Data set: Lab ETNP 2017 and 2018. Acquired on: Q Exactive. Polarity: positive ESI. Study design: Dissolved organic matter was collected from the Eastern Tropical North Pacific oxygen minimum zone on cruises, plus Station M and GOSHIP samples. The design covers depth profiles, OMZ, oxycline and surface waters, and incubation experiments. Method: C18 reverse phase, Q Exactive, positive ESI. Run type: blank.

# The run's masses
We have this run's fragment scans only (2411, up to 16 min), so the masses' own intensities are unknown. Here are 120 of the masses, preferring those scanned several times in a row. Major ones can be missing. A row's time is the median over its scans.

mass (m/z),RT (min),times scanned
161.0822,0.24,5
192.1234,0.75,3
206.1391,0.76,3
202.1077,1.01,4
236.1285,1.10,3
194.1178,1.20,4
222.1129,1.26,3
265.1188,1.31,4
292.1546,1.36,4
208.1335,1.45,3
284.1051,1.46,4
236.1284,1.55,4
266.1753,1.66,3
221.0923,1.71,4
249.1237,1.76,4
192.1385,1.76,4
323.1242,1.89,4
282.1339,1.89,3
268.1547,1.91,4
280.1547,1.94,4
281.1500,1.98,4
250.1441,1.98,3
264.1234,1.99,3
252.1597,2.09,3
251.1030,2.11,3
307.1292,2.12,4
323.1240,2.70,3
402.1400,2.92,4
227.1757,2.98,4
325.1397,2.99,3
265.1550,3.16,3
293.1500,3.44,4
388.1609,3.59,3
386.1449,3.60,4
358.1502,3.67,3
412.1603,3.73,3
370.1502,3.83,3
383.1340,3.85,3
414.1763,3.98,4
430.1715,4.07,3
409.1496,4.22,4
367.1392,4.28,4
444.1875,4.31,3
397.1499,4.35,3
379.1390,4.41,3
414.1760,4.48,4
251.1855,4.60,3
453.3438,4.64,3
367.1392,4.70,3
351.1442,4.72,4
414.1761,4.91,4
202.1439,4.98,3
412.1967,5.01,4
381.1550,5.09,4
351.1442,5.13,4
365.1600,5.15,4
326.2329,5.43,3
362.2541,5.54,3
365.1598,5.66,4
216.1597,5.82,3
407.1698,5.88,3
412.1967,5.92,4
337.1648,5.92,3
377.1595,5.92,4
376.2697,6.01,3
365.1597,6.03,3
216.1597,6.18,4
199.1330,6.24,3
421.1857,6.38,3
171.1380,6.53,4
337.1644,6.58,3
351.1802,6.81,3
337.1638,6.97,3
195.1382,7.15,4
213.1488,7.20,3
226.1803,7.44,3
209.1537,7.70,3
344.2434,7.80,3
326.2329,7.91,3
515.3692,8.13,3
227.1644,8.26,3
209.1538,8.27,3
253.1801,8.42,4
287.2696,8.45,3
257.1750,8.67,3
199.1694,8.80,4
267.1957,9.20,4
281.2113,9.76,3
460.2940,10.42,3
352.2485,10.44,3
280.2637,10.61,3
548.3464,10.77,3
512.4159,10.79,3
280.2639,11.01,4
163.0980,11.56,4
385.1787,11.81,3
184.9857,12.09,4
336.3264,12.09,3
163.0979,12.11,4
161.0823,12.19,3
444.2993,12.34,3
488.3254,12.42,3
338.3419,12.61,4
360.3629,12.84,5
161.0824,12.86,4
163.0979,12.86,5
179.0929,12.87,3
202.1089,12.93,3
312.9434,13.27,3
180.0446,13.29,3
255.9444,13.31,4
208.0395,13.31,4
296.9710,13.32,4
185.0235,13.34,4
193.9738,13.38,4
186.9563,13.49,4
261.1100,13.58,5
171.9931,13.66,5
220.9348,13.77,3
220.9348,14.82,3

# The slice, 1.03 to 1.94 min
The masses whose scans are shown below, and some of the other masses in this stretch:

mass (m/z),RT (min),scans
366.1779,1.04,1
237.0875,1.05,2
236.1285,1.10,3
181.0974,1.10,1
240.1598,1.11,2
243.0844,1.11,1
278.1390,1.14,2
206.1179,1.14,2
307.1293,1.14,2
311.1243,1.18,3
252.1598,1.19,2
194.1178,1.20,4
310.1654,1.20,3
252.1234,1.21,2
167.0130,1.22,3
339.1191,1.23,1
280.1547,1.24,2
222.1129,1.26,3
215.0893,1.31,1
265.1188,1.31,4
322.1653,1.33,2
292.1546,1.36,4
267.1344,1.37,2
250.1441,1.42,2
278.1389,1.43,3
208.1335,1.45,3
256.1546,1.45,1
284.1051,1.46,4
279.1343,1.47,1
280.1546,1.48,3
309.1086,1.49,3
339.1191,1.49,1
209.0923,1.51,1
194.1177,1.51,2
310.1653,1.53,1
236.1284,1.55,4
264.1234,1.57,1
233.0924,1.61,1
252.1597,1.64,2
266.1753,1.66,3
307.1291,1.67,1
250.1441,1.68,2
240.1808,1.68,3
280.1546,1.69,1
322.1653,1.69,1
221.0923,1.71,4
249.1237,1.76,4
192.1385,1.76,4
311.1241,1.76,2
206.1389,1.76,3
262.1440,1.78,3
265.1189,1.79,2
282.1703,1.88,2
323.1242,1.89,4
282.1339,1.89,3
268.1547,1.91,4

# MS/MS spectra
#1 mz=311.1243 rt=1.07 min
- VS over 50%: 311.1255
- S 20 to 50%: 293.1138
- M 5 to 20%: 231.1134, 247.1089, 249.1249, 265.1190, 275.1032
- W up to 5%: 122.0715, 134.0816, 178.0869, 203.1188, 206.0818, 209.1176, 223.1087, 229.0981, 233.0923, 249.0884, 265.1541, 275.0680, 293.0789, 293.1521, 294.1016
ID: Likely formula C14H18N2O6 ([M+H]+, ion C14H19N2O6+). Estimated probability 0.85.
Annotated peaks:
134.0816: C5H12NO3+
178.0869: C10H12NO2+
203.1188: C12H15N2O+
206.0818: C11H12NO3+
209.1176: C12H17O3+
223.1087: C11H15N2O3+
229.0981: C13H13N2O2+
231.1134: C13H15N2O2+
233.0923: C12H13N2O3+
247.1089: C13H15N2O3+
265.1190: C13H17N2O4+
275.1032: C14H15N2O4+
293.1138: C14H17N2O5+
311.1255: C14H19N2O6+ precursor

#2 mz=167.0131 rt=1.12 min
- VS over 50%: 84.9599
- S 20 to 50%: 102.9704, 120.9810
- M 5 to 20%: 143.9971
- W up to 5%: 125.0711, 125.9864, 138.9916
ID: Likely inorganic or metal-containing ion. Estimated probability 0.80.

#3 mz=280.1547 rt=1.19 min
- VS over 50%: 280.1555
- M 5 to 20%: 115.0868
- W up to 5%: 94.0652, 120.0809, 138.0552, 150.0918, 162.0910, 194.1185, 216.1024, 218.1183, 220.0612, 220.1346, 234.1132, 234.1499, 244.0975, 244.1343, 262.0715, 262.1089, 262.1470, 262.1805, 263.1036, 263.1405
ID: Ion formula probably C15H22NO4+.

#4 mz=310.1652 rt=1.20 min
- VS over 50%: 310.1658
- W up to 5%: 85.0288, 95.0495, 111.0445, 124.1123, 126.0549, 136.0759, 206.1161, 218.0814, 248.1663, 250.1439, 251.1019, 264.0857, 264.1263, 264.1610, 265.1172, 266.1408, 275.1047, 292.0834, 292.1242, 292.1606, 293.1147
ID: Ion formula C16H24NO5+; adduct and structure open. Another ion of the same compound would help confirm this.

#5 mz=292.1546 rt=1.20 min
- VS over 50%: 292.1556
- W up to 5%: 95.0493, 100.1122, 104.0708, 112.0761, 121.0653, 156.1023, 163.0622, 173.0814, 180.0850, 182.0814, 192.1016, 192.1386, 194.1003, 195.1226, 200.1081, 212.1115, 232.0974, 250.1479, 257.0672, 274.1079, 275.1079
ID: Likely formula C16H21NO4 ([M+H]+, ion C16H22NO4+). Estimated probability 0.79.
Annotated peaks:
95.0493: C6H7O+
100.1122: C6H14N+
104.0708: C4H10NO2+
112.0761: C6H10NO+
121.0653: C8H9O+
156.1023: C8H14NO2+
163.0622: C9H9NO2+•
173.0814: C8H13O4+
182.0814: C9H12NO3+
192.1016: C11H14NO2+
192.1386: C12H18NO+
200.1081: C13H14NO+
232.0974: C13H14NO3+
292.1556: C16H22NO4+ precursor

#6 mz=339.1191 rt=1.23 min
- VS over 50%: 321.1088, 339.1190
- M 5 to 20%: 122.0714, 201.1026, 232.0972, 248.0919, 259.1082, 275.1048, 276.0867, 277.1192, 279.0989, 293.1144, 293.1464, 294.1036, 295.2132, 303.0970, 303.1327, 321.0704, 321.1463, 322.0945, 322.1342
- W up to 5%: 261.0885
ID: Likely formula C15H18N2O7 ([M+H]+, ion C15H19N2O7+). Estimated probability 0.85.
Annotated peaks:
201.1026: C12H13N2O+
232.0972: C13H14NO3+
248.0919: C13H14NO4+
259.1082: C14H15N2O3+
276.0867: C14H14NO5+
277.1192: C14H17N2O4+
279.0989: C13H15N2O5+
293.1144: C14H17N2O5+
303.0970: C15H15N2O5+
321.1088: C15H17N2O6+
339.1190: C15H19N2O7+ precursor

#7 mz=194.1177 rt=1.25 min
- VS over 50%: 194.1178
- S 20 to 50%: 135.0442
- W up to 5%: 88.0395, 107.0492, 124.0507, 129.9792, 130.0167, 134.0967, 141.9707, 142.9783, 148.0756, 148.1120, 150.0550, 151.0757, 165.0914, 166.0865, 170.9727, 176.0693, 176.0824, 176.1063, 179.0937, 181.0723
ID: Ion formula C11H16NO2+; adduct and structure open. Estimated probability 1.00.
Annotated peaks:
88.0395: C3H6NO2+
107.0492: C7H7O+
134.0967: C9H12N+
135.0442: C8H7O2+
148.0756: C9H10NO+
150.0550: C8H8NO2+
151.0757: C9H11O2+
165.0914: C10H13O2+
176.1063: C11H14NO+
194.1178: C11H16NO2+ precursor

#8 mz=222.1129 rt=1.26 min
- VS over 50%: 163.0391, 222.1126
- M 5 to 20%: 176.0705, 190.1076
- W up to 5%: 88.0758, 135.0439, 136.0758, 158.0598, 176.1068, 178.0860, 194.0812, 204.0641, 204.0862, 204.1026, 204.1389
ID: Ion formula C12H16NO3+; adduct and structure open. Estimated probability 0.99.
Annotated peaks:
163.0391: C9H7O3+
176.0705: C10H10NO2+
204.1026: C12H14NO2+
222.1126: C12H16NO3+ precursor

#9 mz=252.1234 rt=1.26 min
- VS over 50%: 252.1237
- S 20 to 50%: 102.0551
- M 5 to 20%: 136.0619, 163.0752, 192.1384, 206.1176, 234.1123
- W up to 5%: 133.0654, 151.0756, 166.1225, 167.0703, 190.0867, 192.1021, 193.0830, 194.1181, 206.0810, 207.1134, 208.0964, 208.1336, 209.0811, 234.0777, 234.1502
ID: Likely formula C13H17NO4 ([M+H]+, ion C13H18NO4+). Estimated probability 0.87.
Annotated peaks:
102.0551: C4H8NO2+
133.0654: C9H9O+
151.0756: C9H11O2+
163.0752: C10H11O2+
166.1225: C10H16NO+
167.0703: C9H11O3+
190.0867: C11H12NO2+
192.1021: C11H14NO2+
194.1181: C11H16NO2+
206.0810: C11H12NO3+
206.1176: C12H16NO2+
208.0964: C11H14NO3+
208.1336: C12H18NO2+
209.0811: C11H13O4+
234.1123: C13H16NO3+
252.1237: C13H18NO4+ precursor

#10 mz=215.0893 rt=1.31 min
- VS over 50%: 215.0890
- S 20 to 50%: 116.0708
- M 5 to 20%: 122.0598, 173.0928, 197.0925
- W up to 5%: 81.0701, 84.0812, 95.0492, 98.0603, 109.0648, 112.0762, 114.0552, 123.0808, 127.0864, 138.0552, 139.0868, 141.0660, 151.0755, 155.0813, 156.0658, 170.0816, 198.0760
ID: Ion formula probably C8H16NaO5+. A better scan would help confirm this.

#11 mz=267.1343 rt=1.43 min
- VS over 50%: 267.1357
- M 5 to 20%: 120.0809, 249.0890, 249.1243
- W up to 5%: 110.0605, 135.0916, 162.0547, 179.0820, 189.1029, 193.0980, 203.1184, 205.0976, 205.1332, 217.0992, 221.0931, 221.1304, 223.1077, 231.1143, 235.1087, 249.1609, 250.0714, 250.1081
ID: Ion formula C13H19N2O4+; adduct and structure open. Estimated probability 0.97.
Annotated peaks:
110.0605: C6H8NO+
120.0809: C8H10N+
135.0916: C8H11N2+
162.0547: C9H8NO2+
179.0820: C9H11N2O2+
189.1029: C11H13N2O+
193.0980: C10H13N2O2+
203.1184: C12H15N2O+
205.0976: C11H13N2O2+
205.1332: C12H17N2O+
221.0931: C11H13N2O3+
223.1077: C11H15N2O3+
235.1087: C12H15N2O3+
249.1243: C13H17N2O3+
250.1081: C13H16NO4+
267.1357: C13H19N2O4+ precursor

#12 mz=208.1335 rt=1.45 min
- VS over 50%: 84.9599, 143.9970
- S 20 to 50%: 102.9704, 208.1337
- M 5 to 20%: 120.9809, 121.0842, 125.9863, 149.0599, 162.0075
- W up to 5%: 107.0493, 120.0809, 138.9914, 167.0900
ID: Ion formula probably C12H18NO2+. Some main peaks are unassigned, so the spectrum may be mixed.

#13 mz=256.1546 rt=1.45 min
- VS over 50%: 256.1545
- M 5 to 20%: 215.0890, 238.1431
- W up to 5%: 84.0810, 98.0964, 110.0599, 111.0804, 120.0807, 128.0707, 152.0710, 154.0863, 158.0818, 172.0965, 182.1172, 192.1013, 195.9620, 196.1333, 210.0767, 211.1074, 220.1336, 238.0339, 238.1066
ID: Ion formula C13H22NO4+; adduct and structure open. Estimated probability 0.99.
Annotated peaks:
84.0810: C5H10N+
98.0964: C6H12N+
110.0599: C6H8NO+
111.0804: C7H11O+
120.0807: C8H10N+
128.0707: C6H10NO2+
152.0710: C8H10NO2+
154.0863: C8H12NO2+
158.0818: C7H12NO3+
172.0965: C8H14NO3+
182.1172: C10H16NO2+
192.1013: C11H14NO2+
196.1333: C11H18NO2+
220.1336: C13H18NO2+
238.1431: C13H20NO3+
256.1545: C13H22NO4+ precursor

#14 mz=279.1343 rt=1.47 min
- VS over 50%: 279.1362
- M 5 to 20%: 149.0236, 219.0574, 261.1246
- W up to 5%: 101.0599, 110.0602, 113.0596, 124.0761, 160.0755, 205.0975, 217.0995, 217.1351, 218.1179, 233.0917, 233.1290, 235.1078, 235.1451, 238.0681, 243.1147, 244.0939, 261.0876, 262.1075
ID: Mass differences fit NH3 to 262.1075, H2O to 261.1246, CH2O2 to 233.1290, C2H6O to 233.0917. Low-mass fragments fit 160.0755 C10H10NO+, 124.0761 C7H10NO+, 113.0596 C6H9O2+, 110.0602 C6H8NO+, 101.0599 C5H9O2+.

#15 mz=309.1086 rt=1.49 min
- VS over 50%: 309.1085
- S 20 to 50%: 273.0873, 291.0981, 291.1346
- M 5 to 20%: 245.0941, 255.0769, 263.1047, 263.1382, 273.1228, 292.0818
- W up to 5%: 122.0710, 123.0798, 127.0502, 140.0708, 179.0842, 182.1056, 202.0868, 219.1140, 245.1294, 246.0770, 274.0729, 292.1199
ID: Likely formula C14H16N2O6 ([M+H]+, ion C14H17N2O6+). Estimated probability 0.86.
Annotated peaks:
123.0798: C8H11O+
127.0502: C5H7N2O2+
140.0708: C7H10NO2+
182.1056: C9H14N2O2+•
202.0868: C12H12NO2+
219.1140: C12H15N2O2+
246.0770: C13H12NO4+
255.0769: C14H11N2O3+
273.0873: C14H13N2O4+
291.0981: C14H15N2O5+
292.0818: C14H14NO6+
309.1085: C14H17N2O6+ precursor

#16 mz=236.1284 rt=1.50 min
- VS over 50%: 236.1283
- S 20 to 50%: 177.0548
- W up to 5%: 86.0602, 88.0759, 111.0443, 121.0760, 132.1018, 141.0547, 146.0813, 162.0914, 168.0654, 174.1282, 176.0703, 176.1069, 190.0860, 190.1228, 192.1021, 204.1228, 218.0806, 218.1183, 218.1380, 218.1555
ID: Ion formula C13H18NO3+; adduct and structure open. Estimated probability 0.99.
Annotated peaks:
88.0759: C4H10NO+
132.1018: C6H14NO2+
141.0547: C7H9O3+
146.0813: C6H12NO3+
176.0703: C10H10NO2+
176.1069: C11H14NO+
177.0548: C10H9O3+
190.0860: C11H12NO2+
190.1228: C12H16NO+
192.1021: C11H14NO2+
218.1183: C13H16NO2+
236.1283: C13H18NO3+ precursor

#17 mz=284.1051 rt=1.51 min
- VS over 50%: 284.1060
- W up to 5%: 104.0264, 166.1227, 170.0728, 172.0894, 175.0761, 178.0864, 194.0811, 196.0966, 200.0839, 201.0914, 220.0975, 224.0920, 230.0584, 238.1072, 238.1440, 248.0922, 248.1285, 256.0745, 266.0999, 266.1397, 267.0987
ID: Reads as calcium adduct ion (CaC11H20N2O4+). Estimated probability 0.59.

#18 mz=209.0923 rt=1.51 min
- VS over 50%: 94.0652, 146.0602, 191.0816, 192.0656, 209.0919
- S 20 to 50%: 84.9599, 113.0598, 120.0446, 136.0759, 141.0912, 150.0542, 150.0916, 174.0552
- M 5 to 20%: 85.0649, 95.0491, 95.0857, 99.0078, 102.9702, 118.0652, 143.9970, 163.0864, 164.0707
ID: Tentative: Kynurenine (C10H12N2O3, [M+H]+), O=C(O)C(N)CC(=O)c1ccccc1N, or a close isomer. Compound class: Organic oxygen compounds > Organooxygen compounds.
Annotated peaks:
94.0652: C6H8N+
99.0078: C4H3O3+
118.0652: C8H8N+
120.0446: C7H6NO+
136.0759: C8H10NO+
146.0602: C9H8NO+
150.0542: C8H8NO2+
163.0864: C9H11N2O+
164.0707: C9H10NO2+
174.0552: C10H8NO2+
192.0656: C10H10NO3+
209.0919: C10H13N2O3+ precursor

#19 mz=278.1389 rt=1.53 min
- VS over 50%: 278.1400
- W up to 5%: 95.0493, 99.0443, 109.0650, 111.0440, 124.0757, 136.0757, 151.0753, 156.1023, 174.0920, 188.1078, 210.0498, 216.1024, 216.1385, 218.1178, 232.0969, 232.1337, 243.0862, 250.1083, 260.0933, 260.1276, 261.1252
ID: Ion formula C15H20NO4+; adduct and structure open. Estimated probability 1.00.
Annotated peaks:
95.0493: C6H7O+
99.0443: C5H7O2+
109.0650: C7H9O+
111.0440: C6H7O2+
124.0757: C7H10NO+
136.0757: C8H10NO+
151.0753: C9H11O2+
156.1023: C8H14NO2+
174.0920: C11H12NO+
188.1078: C12H14NO+
216.1024: C13H14NO2+
216.1385: C14H18NO+
218.1178: C13H16NO2+
232.0969: C13H14NO3+
232.1337: C14H18NO2+
250.1083: C13H16NO4+
260.1276: C15H18NO3+
278.1400: C15H20NO4+ precursor

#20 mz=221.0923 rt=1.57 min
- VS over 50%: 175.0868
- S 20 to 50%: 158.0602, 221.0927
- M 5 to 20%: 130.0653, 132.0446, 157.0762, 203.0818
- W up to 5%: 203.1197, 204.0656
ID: Tentatively Oxindolylalanine, NC(CC1C(=O)Nc2ccccc21)C(=O)O (C11H12N2O3, [M+H]+). Estimated probability 0.64. Class: Indoles and derivatives.
Ranked candidates for C11H12N2O3 [M+H]+:
0.64 Oxindolylalanine, NC(CC1C(=O)Nc2ccccc21)C(=O)O
0.04 O=C(O)C1CC2c3ccccc3NOC2N1
0.04 2-(3-amino-2-oxo-3,4-dihydro-1H-quinolin-4-yl)acetic acid, NC1C(=O)Nc2ccccc2C1CC(=O)O
0.03 O=C(O)C1CC2(O)c3ccccc3NC2N1
0.25 something else
Annotated peaks:
130.0653: C9H8N+
132.0446: C8H6NO+
157.0762: C10H9N2+
158.0602: C10H8NO+
175.0868: C10H11N2O+
203.0818: C11H11N2O2+
221.0927: C11H13N2O3+ precursor

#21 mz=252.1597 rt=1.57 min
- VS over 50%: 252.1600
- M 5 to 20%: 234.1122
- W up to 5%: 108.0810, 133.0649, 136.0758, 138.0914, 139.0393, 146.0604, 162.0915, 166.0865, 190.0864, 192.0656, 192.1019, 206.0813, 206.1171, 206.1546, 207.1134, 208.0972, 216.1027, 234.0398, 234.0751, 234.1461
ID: Ion formula probably C14H22NO3+.

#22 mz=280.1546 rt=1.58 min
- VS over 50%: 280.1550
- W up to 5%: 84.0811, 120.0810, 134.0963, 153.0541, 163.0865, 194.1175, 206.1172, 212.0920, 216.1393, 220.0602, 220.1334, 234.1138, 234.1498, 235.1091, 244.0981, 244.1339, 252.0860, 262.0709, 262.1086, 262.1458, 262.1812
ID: Ion formula C15H22NO4+; adduct and structure open. Estimated probability 0.99.
Annotated peaks:
84.0811: C5H10N+
120.0810: C8H10N+
134.0963: C9H12N+
153.0541: C8H9O3+
194.1175: C11H16NO2+
206.1172: C12H16NO2+
212.0920: C10H14NO4+
216.1393: C14H18NO+
220.1334: C13H18NO2+
234.1498: C14H20NO2+
244.1339: C15H18NO2+
280.1550: C15H22NO4+ precursor

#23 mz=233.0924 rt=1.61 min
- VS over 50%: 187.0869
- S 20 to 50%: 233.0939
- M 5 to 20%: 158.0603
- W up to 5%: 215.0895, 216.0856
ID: Ion formula C12H13N2O3+; adduct and structure open. Estimated probability 1.00.
Annotated peaks:
158.0603: C10H8NO+
187.0869: C11H11N2O+
233.0939: C12H13N2O3+ precursor

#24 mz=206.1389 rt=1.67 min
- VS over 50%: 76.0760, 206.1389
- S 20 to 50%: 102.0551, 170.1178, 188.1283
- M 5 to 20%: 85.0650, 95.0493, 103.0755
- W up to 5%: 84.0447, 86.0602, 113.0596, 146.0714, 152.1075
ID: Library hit: Dexpanthenol; C9H19NO4; [M+H]+; CC(C)(CO)C(O)C(=O)NCCCO. Compound class: Lipids and lipid-like molecules > Fatty Acyls.
Annotated peaks:
76.0760: C3H10NO+
84.0447: C4H6NO+
85.0650: C5H9O+
86.0602: C4H8NO+
95.0493: C6H7O+
102.0551: C4H8NO2+
103.0755: C5H11O2+
113.0596: C6H9O2+
152.1075: C9H14NO+
170.1178: C9H16NO2+
188.1283: C9H18NO3+
206.1389: C9H20NO4+ precursor

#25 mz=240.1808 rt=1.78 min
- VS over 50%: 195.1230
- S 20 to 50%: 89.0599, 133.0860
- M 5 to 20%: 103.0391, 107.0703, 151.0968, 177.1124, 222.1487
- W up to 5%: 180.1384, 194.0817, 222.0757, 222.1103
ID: Likely formula C10H22O5 ([M+NH4]+, ion C10H26NO5+). Estimated probability 0.94. Class: Organooxygen compounds.
Ranked candidates for C10H22O5 [M+NH4]+:
0.43 3,6,9,12-Tetraoxatetradecan-1-ol, CCOCCOCCOCCOCCO
0.57 something else
Annotated peaks:
89.0599: C4H9O2+
103.0391: C4H7O3+
107.0703: C4H11O3+
151.0968: C6H15O4+
177.1124: C8H17O4+
195.1230: C8H19O5+

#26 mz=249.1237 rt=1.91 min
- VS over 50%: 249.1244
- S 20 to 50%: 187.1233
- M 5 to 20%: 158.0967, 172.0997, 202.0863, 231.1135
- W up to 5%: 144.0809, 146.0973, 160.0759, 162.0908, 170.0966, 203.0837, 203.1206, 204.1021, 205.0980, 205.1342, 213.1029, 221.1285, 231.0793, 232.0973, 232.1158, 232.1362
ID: Ion formula C13H17N2O3+; adduct and structure open. Estimated probability 1.00.
Annotated peaks:
144.0809: C10H10N+
158.0967: C11H12N+
160.0759: C10H10NO+
172.0997: C11H12N2+•
187.1233: C12H15N2+
202.0863: C12H12NO2+
205.0980: C11H13N2O2+
205.1342: C12H17N2O+
213.1029: C13H13N2O+
231.1135: C13H15N2O2+
232.0973: C13H14NO3+
249.1244: C13H17N2O3+ precursor

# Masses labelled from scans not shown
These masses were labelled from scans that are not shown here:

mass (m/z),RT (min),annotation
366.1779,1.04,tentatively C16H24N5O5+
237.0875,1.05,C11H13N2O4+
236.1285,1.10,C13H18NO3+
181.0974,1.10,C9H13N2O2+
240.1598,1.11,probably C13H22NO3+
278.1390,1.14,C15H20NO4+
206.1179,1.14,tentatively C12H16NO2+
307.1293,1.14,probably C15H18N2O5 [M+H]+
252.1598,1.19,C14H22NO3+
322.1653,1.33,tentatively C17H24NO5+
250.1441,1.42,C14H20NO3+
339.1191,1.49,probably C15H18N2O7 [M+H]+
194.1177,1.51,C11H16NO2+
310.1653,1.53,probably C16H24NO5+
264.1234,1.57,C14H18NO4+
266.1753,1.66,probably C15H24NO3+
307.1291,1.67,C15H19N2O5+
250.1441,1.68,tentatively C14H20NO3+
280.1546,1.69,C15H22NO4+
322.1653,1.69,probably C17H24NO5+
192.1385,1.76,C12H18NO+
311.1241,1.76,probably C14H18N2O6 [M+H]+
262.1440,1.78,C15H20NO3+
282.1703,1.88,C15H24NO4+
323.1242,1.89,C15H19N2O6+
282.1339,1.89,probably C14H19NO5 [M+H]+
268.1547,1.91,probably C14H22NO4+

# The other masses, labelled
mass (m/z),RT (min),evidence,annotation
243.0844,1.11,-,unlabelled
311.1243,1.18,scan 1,probably C14H18N2O6 [M+H]+
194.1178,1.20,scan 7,C11H16NO2+
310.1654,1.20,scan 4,probably C16H24NO5+
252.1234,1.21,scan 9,probably C13H17NO4 [M+H]+
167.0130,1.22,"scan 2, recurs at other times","probably an inorganic or metal-containing ion (perhaps background, or a peak's tail)"
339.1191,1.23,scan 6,probably C15H18N2O7 [M+H]+
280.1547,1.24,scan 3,tentatively C15H22NO4+
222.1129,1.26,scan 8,C12H16NO3+
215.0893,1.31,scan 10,tentatively C8H16NaO5+
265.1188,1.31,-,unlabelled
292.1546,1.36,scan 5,probably C16H21NO4 [M+H]+
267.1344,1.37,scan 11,C13H19N2O4+
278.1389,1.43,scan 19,C15H20NO4+
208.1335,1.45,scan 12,tentatively C12H18NO2+ (the spectrum may be mixed)
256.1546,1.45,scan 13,C13H22NO4+
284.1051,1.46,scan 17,probably a calcium adduct ion
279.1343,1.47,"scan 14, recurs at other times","unlabelled (perhaps background, or a peak's tail)"
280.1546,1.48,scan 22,C15H22NO4+
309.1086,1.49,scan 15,probably C14H16N2O6 [M+H]+
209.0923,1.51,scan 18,"tentatively Kynurenine or an isomer, C10H12N2O3 [M+H]+"
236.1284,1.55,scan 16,C13H18NO3+
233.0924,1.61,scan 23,C12H13N2O3+
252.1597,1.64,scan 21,tentatively C14H22NO3+
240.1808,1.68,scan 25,probably C10H22O5 [M+NH4]+
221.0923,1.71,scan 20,"tentatively Oxindolylalanine, C11H12N2O3 [M+H]+"
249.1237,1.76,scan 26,C13H17N2O3+
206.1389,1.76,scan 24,"putatively Dexpanthenol, C9H19NO4 [M+H]+"
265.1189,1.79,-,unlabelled